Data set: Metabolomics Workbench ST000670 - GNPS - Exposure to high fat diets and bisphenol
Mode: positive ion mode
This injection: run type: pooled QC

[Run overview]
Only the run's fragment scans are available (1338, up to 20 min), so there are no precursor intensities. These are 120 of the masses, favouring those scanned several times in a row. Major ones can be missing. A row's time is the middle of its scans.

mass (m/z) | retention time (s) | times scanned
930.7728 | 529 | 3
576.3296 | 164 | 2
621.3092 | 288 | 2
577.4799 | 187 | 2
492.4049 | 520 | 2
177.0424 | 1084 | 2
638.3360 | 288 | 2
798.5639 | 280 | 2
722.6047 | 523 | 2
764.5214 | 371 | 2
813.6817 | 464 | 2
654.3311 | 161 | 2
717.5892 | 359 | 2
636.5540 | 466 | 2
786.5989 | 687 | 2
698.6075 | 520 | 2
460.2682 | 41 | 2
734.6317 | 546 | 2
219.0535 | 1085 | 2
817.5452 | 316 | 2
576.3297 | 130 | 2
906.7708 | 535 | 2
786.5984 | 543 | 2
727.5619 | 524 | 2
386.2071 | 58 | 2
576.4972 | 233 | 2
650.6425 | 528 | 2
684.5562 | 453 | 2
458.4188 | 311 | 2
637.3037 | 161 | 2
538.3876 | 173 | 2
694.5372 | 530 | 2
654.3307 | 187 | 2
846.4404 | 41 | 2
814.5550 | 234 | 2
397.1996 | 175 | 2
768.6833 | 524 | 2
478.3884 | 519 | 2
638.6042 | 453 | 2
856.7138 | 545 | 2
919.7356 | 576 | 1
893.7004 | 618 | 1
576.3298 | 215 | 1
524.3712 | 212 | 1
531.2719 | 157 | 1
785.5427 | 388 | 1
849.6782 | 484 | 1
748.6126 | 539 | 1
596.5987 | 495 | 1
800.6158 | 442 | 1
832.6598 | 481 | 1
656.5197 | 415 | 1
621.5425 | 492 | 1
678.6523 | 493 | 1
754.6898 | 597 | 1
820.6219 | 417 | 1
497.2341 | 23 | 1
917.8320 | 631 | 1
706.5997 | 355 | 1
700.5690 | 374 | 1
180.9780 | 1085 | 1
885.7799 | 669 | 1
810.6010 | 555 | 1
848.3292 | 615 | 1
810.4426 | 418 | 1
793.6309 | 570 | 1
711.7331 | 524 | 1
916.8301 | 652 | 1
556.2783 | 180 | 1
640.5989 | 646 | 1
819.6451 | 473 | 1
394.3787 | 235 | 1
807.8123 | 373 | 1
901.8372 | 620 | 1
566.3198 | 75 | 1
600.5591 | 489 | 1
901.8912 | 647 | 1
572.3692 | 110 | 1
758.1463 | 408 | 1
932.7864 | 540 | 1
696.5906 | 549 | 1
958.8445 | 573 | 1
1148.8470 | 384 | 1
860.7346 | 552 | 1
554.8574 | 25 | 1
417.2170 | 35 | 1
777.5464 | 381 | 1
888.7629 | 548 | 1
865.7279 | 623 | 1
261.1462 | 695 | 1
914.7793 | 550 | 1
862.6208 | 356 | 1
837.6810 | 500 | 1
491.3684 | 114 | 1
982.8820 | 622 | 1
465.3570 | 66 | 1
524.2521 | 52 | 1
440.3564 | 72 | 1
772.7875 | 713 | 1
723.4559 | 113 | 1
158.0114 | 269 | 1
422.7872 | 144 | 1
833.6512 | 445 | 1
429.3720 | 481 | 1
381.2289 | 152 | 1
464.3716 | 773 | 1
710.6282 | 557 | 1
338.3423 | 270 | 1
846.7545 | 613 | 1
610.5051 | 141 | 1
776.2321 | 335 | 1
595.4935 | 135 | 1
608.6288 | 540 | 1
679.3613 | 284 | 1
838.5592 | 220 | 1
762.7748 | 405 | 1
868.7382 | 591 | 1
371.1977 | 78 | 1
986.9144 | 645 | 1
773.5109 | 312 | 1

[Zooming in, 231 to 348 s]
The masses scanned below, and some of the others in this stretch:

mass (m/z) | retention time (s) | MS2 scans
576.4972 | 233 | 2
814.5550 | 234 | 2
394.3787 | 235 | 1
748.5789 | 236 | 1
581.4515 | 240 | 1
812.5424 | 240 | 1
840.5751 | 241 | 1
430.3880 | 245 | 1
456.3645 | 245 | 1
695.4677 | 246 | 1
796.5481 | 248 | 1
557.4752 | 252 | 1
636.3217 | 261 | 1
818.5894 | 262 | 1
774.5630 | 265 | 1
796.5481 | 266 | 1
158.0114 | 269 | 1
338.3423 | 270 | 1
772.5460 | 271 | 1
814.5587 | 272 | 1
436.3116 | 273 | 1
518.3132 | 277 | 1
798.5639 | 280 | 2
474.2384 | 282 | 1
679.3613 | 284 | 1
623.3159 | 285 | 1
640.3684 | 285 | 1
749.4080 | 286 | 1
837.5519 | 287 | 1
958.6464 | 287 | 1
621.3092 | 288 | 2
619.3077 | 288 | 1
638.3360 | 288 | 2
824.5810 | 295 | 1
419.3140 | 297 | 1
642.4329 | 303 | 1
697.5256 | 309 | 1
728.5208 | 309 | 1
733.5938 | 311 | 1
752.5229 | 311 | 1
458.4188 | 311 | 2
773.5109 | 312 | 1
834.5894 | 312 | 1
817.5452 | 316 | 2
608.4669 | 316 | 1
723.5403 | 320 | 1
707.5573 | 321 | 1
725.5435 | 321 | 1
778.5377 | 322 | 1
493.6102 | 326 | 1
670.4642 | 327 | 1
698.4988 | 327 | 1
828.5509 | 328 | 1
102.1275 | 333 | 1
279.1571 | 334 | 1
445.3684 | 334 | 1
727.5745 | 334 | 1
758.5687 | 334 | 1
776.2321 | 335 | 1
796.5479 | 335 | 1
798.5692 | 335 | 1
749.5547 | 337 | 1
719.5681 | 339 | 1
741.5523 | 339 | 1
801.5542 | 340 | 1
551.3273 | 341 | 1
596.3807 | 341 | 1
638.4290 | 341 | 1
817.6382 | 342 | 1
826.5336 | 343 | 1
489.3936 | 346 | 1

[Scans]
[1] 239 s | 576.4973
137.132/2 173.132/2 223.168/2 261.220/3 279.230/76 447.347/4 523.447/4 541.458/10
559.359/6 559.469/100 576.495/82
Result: Best ion formula, uncertain: C36H66NO4+. This scan alone may not settle the call.

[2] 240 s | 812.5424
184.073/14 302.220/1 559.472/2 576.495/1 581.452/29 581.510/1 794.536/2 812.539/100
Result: A weak lead: PC 36:5;O2, C44H78NO10P, [M+H]+. (p = 0.60).
Fragment ions:
- 184.073 C5H15NO4P+
- 559.472 C36H63O4+
- 581.452 C31H66O7P+
- 794.536 C44H77NO9P+ (loss of H2O)
- 812.539 C44H79NO10P+ (precursor)

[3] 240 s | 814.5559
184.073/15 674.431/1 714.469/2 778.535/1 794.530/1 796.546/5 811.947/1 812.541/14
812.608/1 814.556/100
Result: C44H81NO10P+; most likely C44H80NO10P as [M+H]+. No structure assigned. (p = 0.72).
Fragment ions:
- 184.073 C5H15NO4P+
- 714.469 C38H69NO9P+
- 778.535 C44H77NO8P+ (loss of 2 H2O)
- 796.546 C44H79NO9P+ (loss of H2O)
- 814.556 C44H81NO10P+ (precursor)

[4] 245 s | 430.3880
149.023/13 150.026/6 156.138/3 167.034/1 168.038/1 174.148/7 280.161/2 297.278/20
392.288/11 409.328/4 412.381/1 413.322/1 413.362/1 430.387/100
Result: Ion formula C25H52NO4+; adduct and structure open. This scan alone may not settle the call.

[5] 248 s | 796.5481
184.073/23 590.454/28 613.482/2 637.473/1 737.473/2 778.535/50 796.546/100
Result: C44H79NO9P+; most likely C44H78NO9P as [M+H]+. No structure assigned. (p = 0.73).
Fragment ions:
- 184.073 C5H15NO4P+
- 590.454 C32H65NO6P+
- 778.535 C44H77NO8P+ (loss of H2O)
- 796.546 C44H79NO9P+ (precursor)

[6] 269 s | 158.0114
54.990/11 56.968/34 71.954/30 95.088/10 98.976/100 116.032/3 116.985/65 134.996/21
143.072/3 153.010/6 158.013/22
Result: Likely inorganic or metal-containing ion. (p = 0.80)

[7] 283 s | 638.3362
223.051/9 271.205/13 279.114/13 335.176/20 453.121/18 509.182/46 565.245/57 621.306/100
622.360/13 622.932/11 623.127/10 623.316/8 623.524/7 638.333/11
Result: Best ion formula, uncertain: C33H54NO7P2+.

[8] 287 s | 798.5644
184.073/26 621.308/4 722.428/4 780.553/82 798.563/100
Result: C44H81NO9P+; most likely C44H80NO9P as [M+H]+. No structure assigned. (p = 0.88). Class: Glycerophospholipids.
Fragment ions:
- 184.073 C5H15NO4P+
- 780.553 C44H79NO8P+ (loss of H2O)
- 798.563 C44H81NO9P+ (precursor)

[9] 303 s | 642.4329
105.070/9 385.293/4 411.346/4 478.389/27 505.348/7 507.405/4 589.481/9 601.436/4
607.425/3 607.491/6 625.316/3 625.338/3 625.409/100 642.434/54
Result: Formula only (level 4): C36H61NO7, [M+Na]+.
Fragment ions:
- 105.070 C8H9+
- 385.293 C20H42NaO5+
- 505.348 C28H50NaO6+
- 625.409 C36H58NaO7+ (loss of NH3)
- 642.434 C36H61NNaO7+ (precursor)

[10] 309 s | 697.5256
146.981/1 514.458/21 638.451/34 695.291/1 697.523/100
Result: [M+Na]+ of SM 32:1;O2, C37H75N2O6P. (p = 0.96).
Fragment ions:
- 514.458 C32H61NNaO2+
- 638.451 C34H66NNaO6P+ (loss of C3H9N)
- 697.523 C37H75N2NaO6P+ (precursor)

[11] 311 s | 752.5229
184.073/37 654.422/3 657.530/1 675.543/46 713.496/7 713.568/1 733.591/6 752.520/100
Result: Lipid: PC 34:5 (C42H74NO8P, [M+H]+). Sum composition; the individual chains are not resolved.
Fragment ions:
- 184.073 C5H15NO4P+
- 713.496 C39H72NO8P+•
- 752.520 C42H75NO8P+ (precursor)

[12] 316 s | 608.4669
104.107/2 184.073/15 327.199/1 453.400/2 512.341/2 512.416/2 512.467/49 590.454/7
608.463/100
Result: Fragments are those of a lysophosphatidylcholine. Mass fits LPC 24:0, C32H66NO7P, as [M+H]+.
Fragment ions:
- 184.073 C5H15NO4P+
- 512.467 C31H62NO4+ (loss of CH5O3P)
- 590.454 C32H65NO6P+ (loss of H2O)
- 608.463 C32H67NO7P+ (precursor)

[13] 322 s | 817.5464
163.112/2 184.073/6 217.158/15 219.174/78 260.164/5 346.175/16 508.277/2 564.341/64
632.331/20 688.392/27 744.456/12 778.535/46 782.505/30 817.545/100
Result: C48H73N4O7+; most likely C48H69N3O7 as [M+NH4]+. No structure assigned. (p = 0.73). Class: Benzene and substituted derivatives.
Possible structures for C48H69N3O7 [M+NH4]+ (probability):
- CC(C)(C)c1cc(Cn2c(=O)n(Cc3cc(C(C)(C)C)c(O)c(C(C)(C)C)c3)c(=O)n(C(O)c3cc(C(C)(C)C)c(O)c(C(C)(C)C)c3)c2=O)cc(C(C)(C)C)c1O (in silico), p=12%
- CC(C)(C)c1cc(Cn2c(=O)n(Cc3cc(C(C)(C)C)c(O)c(C(C)(C)C)c3)c(=O)n(Cc3cc(C(C)(C)C)c(O)c(C(C)(C)CO)c3)c2=O)cc(C(C)(C)C)c1O (in silico), p=4%
- other, p=84%
Fragment ions:
- 217.158 C15H21O+
- 219.174 C15H23O+
- 260.164 C16H22NO2+
- 346.175 C18H24N3O4+
- 564.341 C33H46N3O5+
- 632.331 C36H46N3O7+
- 688.392 C40H54N3O7+
- 744.456 C44H62N3O7+ (loss of C4H11N)
- 778.535 C46H72N3O7+ (loss of C2HN)
- 817.545 C48H73N4O7+ (precursor)

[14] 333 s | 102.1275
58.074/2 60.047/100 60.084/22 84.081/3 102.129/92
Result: Best ion formula, uncertain: C6H16N+.

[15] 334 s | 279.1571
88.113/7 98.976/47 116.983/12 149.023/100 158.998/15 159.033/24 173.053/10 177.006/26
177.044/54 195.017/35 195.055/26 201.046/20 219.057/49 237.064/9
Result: C16H23O4+; most likely C16H22O4 as [M+H]+. No structure assigned. Some main peaks are unassigned, so the spectrum may be mixed.

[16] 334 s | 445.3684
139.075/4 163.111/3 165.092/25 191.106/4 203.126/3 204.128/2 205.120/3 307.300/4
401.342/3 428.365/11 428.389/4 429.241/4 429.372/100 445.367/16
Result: Candidate ion formulas, none certain: C29H49O3+ 0.65. If C29H49O3+: assigned ions: 191.106 C12H15O2+, 165.092 C10H13O2+, 139.075 C8H11O2+. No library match.

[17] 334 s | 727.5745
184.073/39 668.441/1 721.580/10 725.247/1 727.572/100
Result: Level 3: SM 36:3;O2 | C41H79N2O6P | [M+H]+. Only the total of carbons and double bonds is known.
Fragment ions:
- 184.073 C5H15NO4P+
- 727.572 C41H80N2O6P+ (precursor)

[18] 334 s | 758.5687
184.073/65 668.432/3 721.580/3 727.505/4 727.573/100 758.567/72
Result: Fragments are those of a phosphatidylcholine. Mass fits PC 34:2, C42H80NO8P, as [M+H]+.
Fragment ions:
- 184.073 C5H15NO4P+
- 758.567 C42H81NO8P+ (precursor)

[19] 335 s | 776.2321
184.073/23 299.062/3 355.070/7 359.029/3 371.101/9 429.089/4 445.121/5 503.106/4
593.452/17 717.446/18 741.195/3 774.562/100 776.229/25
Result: Likely siloxane background ion. This scan alone may not settle the call. (p = 0.93)

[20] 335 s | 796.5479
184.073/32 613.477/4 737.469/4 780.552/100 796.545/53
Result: Best ion formula, uncertain: C44H79NO9P+. This scan alone may not settle the call.

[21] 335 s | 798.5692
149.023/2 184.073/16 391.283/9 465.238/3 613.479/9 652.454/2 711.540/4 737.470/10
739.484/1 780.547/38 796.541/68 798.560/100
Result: Best ion formula, uncertain: C44H81NO9P+.

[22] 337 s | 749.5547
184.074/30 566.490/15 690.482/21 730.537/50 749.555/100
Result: Appears at about the same time as scan 17, and the two masses fit one molecule, C41H79N2O6P, as [M+H]+ there and [M+Na]+ here. Probably SM 36:3;O2, C41H79N2O6P, as [M+Na]+. This scan alone may not settle the call. (p = 0.83).
Fragment ions:
- 690.482 C38H70NNaO6P+ (loss of C3H9N)
- 749.555 C41H79N2NaO6P+ (precursor)

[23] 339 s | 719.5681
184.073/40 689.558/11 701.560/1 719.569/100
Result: C39H80N2O7P+; most likely C39H79N2O7P as [M+H]+. No structure assigned. (p = 0.83).
Fragment ions:
- 184.073 C5H15NO4P+
- 689.558 C38H78N2O6P+ (loss of CH2O)
- 719.569 C39H80N2O7P+ (precursor)

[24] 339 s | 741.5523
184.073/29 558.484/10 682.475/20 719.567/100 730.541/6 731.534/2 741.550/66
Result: Appears at about the same time as scan 23, and the two masses fit one molecule, C39H79N2O7P, as [M+H]+ there and [M+Na]+ here. That would make the ion C39H79N2NaO7P+.

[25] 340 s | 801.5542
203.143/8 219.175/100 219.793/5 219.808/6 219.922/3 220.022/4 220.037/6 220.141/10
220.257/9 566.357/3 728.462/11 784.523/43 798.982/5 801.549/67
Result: Tentatively Irganox 3114, CC(C)(C)c1cc(Cn2c(=O)n(Cc3cc(C(C)(C)C)c(O)c(C(C)(C)C)c3)c(=O)n(Cc3cc(C(C)(C)C)c(O)c(C(C)(C)C)c3)c2=O)cc(C(C)(C)C)c1O (C48H69N3O6, [M+NH4]+). (p = 0.66).
Possible structures for C48H69N3O6 [M+NH4]+ (probability):
- Irganox 3114, CC(C)(C)c1cc(Cn2c(=O)n(Cc3cc(C(C)(C)C)c(O)c(C(C)(C)C)c3)c(=O)n(Cc3cc(C(C)(C)C)c(O)c(C(C)(C)C)c3)c2=O)cc(C(C)(C)C)c1O, p=66%
- other, p=34%
Fragment ions:
- 203.143 C14H19O+
- 219.175 C15H23O+
- 728.462 C44H62N3O6+ (loss of C4H11N)
- 784.523 C48H70N3O6+ (loss of NH3)
- 801.549 C48H73N4O6+ (precursor)

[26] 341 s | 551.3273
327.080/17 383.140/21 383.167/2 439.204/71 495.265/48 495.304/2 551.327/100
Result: Tentatively bis(2,4-ditert-butylphenyl) phenyl phosphate, CC(C)(C)c1ccc(OP(=O)(Oc2ccccc2)Oc2ccc(C(C)(C)C)cc2C(C)(C)C)c(C(C)(C)C)c1 (C34H47O4P, [M+H]+). (p = 0.55).
Possible structures for C34H47O4P [M+H]+ (probability):
- bis(2,4-ditert-butylphenyl) phenyl phosphate, CC(C)(C)c1ccc(OP(=O)(Oc2ccccc2)Oc2ccc(C(C)(C)C)cc2C(C)(C)C)c(C(C)(C)C)c1, p=55%
- other, p=45%
Fragment ions:
- 327.080 C18H16O4P+
- 383.140 C22H24O4P+
- 439.204 C26H32O4P+
- 495.265 C30H40O4P+ (loss of C4H8)
- 551.327 C34H48O4P+ (precursor)

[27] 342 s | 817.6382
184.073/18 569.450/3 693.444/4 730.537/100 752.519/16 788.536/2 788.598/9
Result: Best ion formula, uncertain: C45H90N2O8P+. This ion alone may not settle the call. (p = 0.51).
Fragment ions:
- 184.073 C5H15NO4P+
- 730.537 C40H77NO8P+ (loss of C5H13N)

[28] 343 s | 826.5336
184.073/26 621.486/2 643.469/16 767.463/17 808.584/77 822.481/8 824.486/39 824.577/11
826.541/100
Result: Ion formula C46H78NNaO8P+; adduct and structure open. This scan alone may not settle the call.

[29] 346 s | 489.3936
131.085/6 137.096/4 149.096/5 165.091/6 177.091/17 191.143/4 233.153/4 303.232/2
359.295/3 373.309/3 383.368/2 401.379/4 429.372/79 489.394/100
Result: Ion formula C31H53O4+; adduct and structure open. (p = 0.98).
Fragment ions:
- 131.085 C10H11+
- 137.096 C9H13O+
- 149.096 C10H13O+
- 165.091 C10H13O2+
- 177.091 C11H13O2+
- 191.143 C13H19O+
- 233.153 C15H21O2+
- 401.379 C28H49O+ (loss of C3H4O3)
- 429.372 C29H49O2+ (loss of C2H4O2)
- 489.394 C31H53O4+ (precursor)

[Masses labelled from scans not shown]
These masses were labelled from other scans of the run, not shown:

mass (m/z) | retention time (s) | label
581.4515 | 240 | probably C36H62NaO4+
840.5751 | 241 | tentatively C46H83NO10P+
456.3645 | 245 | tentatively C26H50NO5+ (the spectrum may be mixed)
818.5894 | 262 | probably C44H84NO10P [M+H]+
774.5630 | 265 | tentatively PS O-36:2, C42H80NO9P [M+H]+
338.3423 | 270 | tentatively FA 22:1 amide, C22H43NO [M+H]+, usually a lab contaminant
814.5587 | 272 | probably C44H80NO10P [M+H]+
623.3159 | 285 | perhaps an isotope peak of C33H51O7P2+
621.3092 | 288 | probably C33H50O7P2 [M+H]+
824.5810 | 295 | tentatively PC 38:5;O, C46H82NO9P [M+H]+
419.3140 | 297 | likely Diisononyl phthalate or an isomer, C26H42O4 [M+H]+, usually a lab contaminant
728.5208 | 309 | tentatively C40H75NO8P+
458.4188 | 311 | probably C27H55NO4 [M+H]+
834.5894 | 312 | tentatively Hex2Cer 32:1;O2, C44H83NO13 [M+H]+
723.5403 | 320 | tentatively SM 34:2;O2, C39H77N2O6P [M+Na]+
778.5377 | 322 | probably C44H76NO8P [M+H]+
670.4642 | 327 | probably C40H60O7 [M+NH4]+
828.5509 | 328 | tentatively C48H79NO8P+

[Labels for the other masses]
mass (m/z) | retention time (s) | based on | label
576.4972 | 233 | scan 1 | tentatively C36H66NO4+
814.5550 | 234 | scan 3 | probably C44H80NO10P [M+H]+
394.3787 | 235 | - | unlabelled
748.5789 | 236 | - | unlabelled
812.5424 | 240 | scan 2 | tentatively PC 36:5;O2, C44H78NO10P [M+H]+
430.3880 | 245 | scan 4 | probably C25H52NO4+
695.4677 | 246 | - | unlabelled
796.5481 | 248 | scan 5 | probably C44H78NO9P [M+H]+
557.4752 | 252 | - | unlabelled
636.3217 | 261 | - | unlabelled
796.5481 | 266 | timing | probably [M+Na]+ of the molecule that gives 774.5630 (tentatively PS O-36:2)
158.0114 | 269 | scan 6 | probably an inorganic or metal-containing ion
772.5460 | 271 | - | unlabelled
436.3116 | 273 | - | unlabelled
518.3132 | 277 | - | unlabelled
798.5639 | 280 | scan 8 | probably C44H80NO9P [M+H]+
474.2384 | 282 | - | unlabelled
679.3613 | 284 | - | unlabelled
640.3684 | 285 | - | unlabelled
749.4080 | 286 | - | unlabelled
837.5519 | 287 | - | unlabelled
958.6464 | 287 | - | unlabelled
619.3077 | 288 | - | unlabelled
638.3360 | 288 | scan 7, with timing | probably [M+NH4]+ of the molecule that gives 621.3092 (C33H50O7P2)
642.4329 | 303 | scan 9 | probably C36H61NO7 [M+Na]+
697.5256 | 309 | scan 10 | SM 32:1;O2, C37H75N2O6P [M+Na]+
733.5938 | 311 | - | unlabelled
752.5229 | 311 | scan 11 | PC 34:5, C42H74NO8P [M+H]+
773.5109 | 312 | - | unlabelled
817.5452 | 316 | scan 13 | probably C48H69N3O7 [M+NH4]+
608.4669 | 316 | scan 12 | LPC 24:0, C32H66NO7P [M+H]+
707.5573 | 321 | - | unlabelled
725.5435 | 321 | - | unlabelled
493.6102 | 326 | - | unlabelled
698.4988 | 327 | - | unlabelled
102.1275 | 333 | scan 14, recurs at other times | tentatively C6H16N+ (perhaps background, or a peak's tail)
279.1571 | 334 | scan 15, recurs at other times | probably C16H22O4 [M+H]+ (the spectrum may be mixed) (perhaps background, or a peak's tail)
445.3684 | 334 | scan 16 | unlabelled
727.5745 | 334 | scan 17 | SM 36:3;O2, C41H79N2O6P [M+H]+
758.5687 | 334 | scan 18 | PC 34:2, C42H80NO8P [M+H]+
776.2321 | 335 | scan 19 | probably a siloxane background ion
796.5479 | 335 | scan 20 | tentatively C44H79NO9P+
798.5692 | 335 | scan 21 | tentatively C44H81NO9P+
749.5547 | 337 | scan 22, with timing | probably [M+Na]+ of the molecule that gives 727.5745 (SM 36:3;O2)
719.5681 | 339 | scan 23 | probably C39H79N2O7P [M+H]+
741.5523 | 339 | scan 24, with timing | probably [M+Na]+ of the molecule that gives 719.5681 (C39H79N2O7P)
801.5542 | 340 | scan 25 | tentatively Irganox 3114, C48H69N3O6 [M+NH4]+, usually a lab contaminant
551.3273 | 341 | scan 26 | tentatively bis(2,4-ditert-butylphenyl) phenyl phosphate, C34H47O4P [M+H]+, usually a lab contaminant
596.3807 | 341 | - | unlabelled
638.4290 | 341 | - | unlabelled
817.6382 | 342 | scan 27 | tentatively C45H90N2O8P+
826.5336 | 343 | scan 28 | probably C46H78NNaO8P+
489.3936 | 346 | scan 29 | C31H53O4+

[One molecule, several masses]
- At 265 s, 2 masses probably come from one molecule, tentatively PS O-36:2 (C42H80NO9P): 774.5630 [M+H]+ and 796.5481 [M+Na]+.
- At 288 s, 2 masses probably come from one molecule, C33H50O7P2: 621.3092 [M+H]+ and 638.3360 [M+NH4]+.
- At 334 s, 2 masses probably come from one molecule, SM 36:3;O2 (C41H79N2O6P): 727.5745 [M+H]+ and 749.5547 [M+Na]+.
- At 339 s, 2 masses probably come from one molecule, C39H79N2O7P: 719.5681 [M+H]+ and 741.5523 [M+Na]+.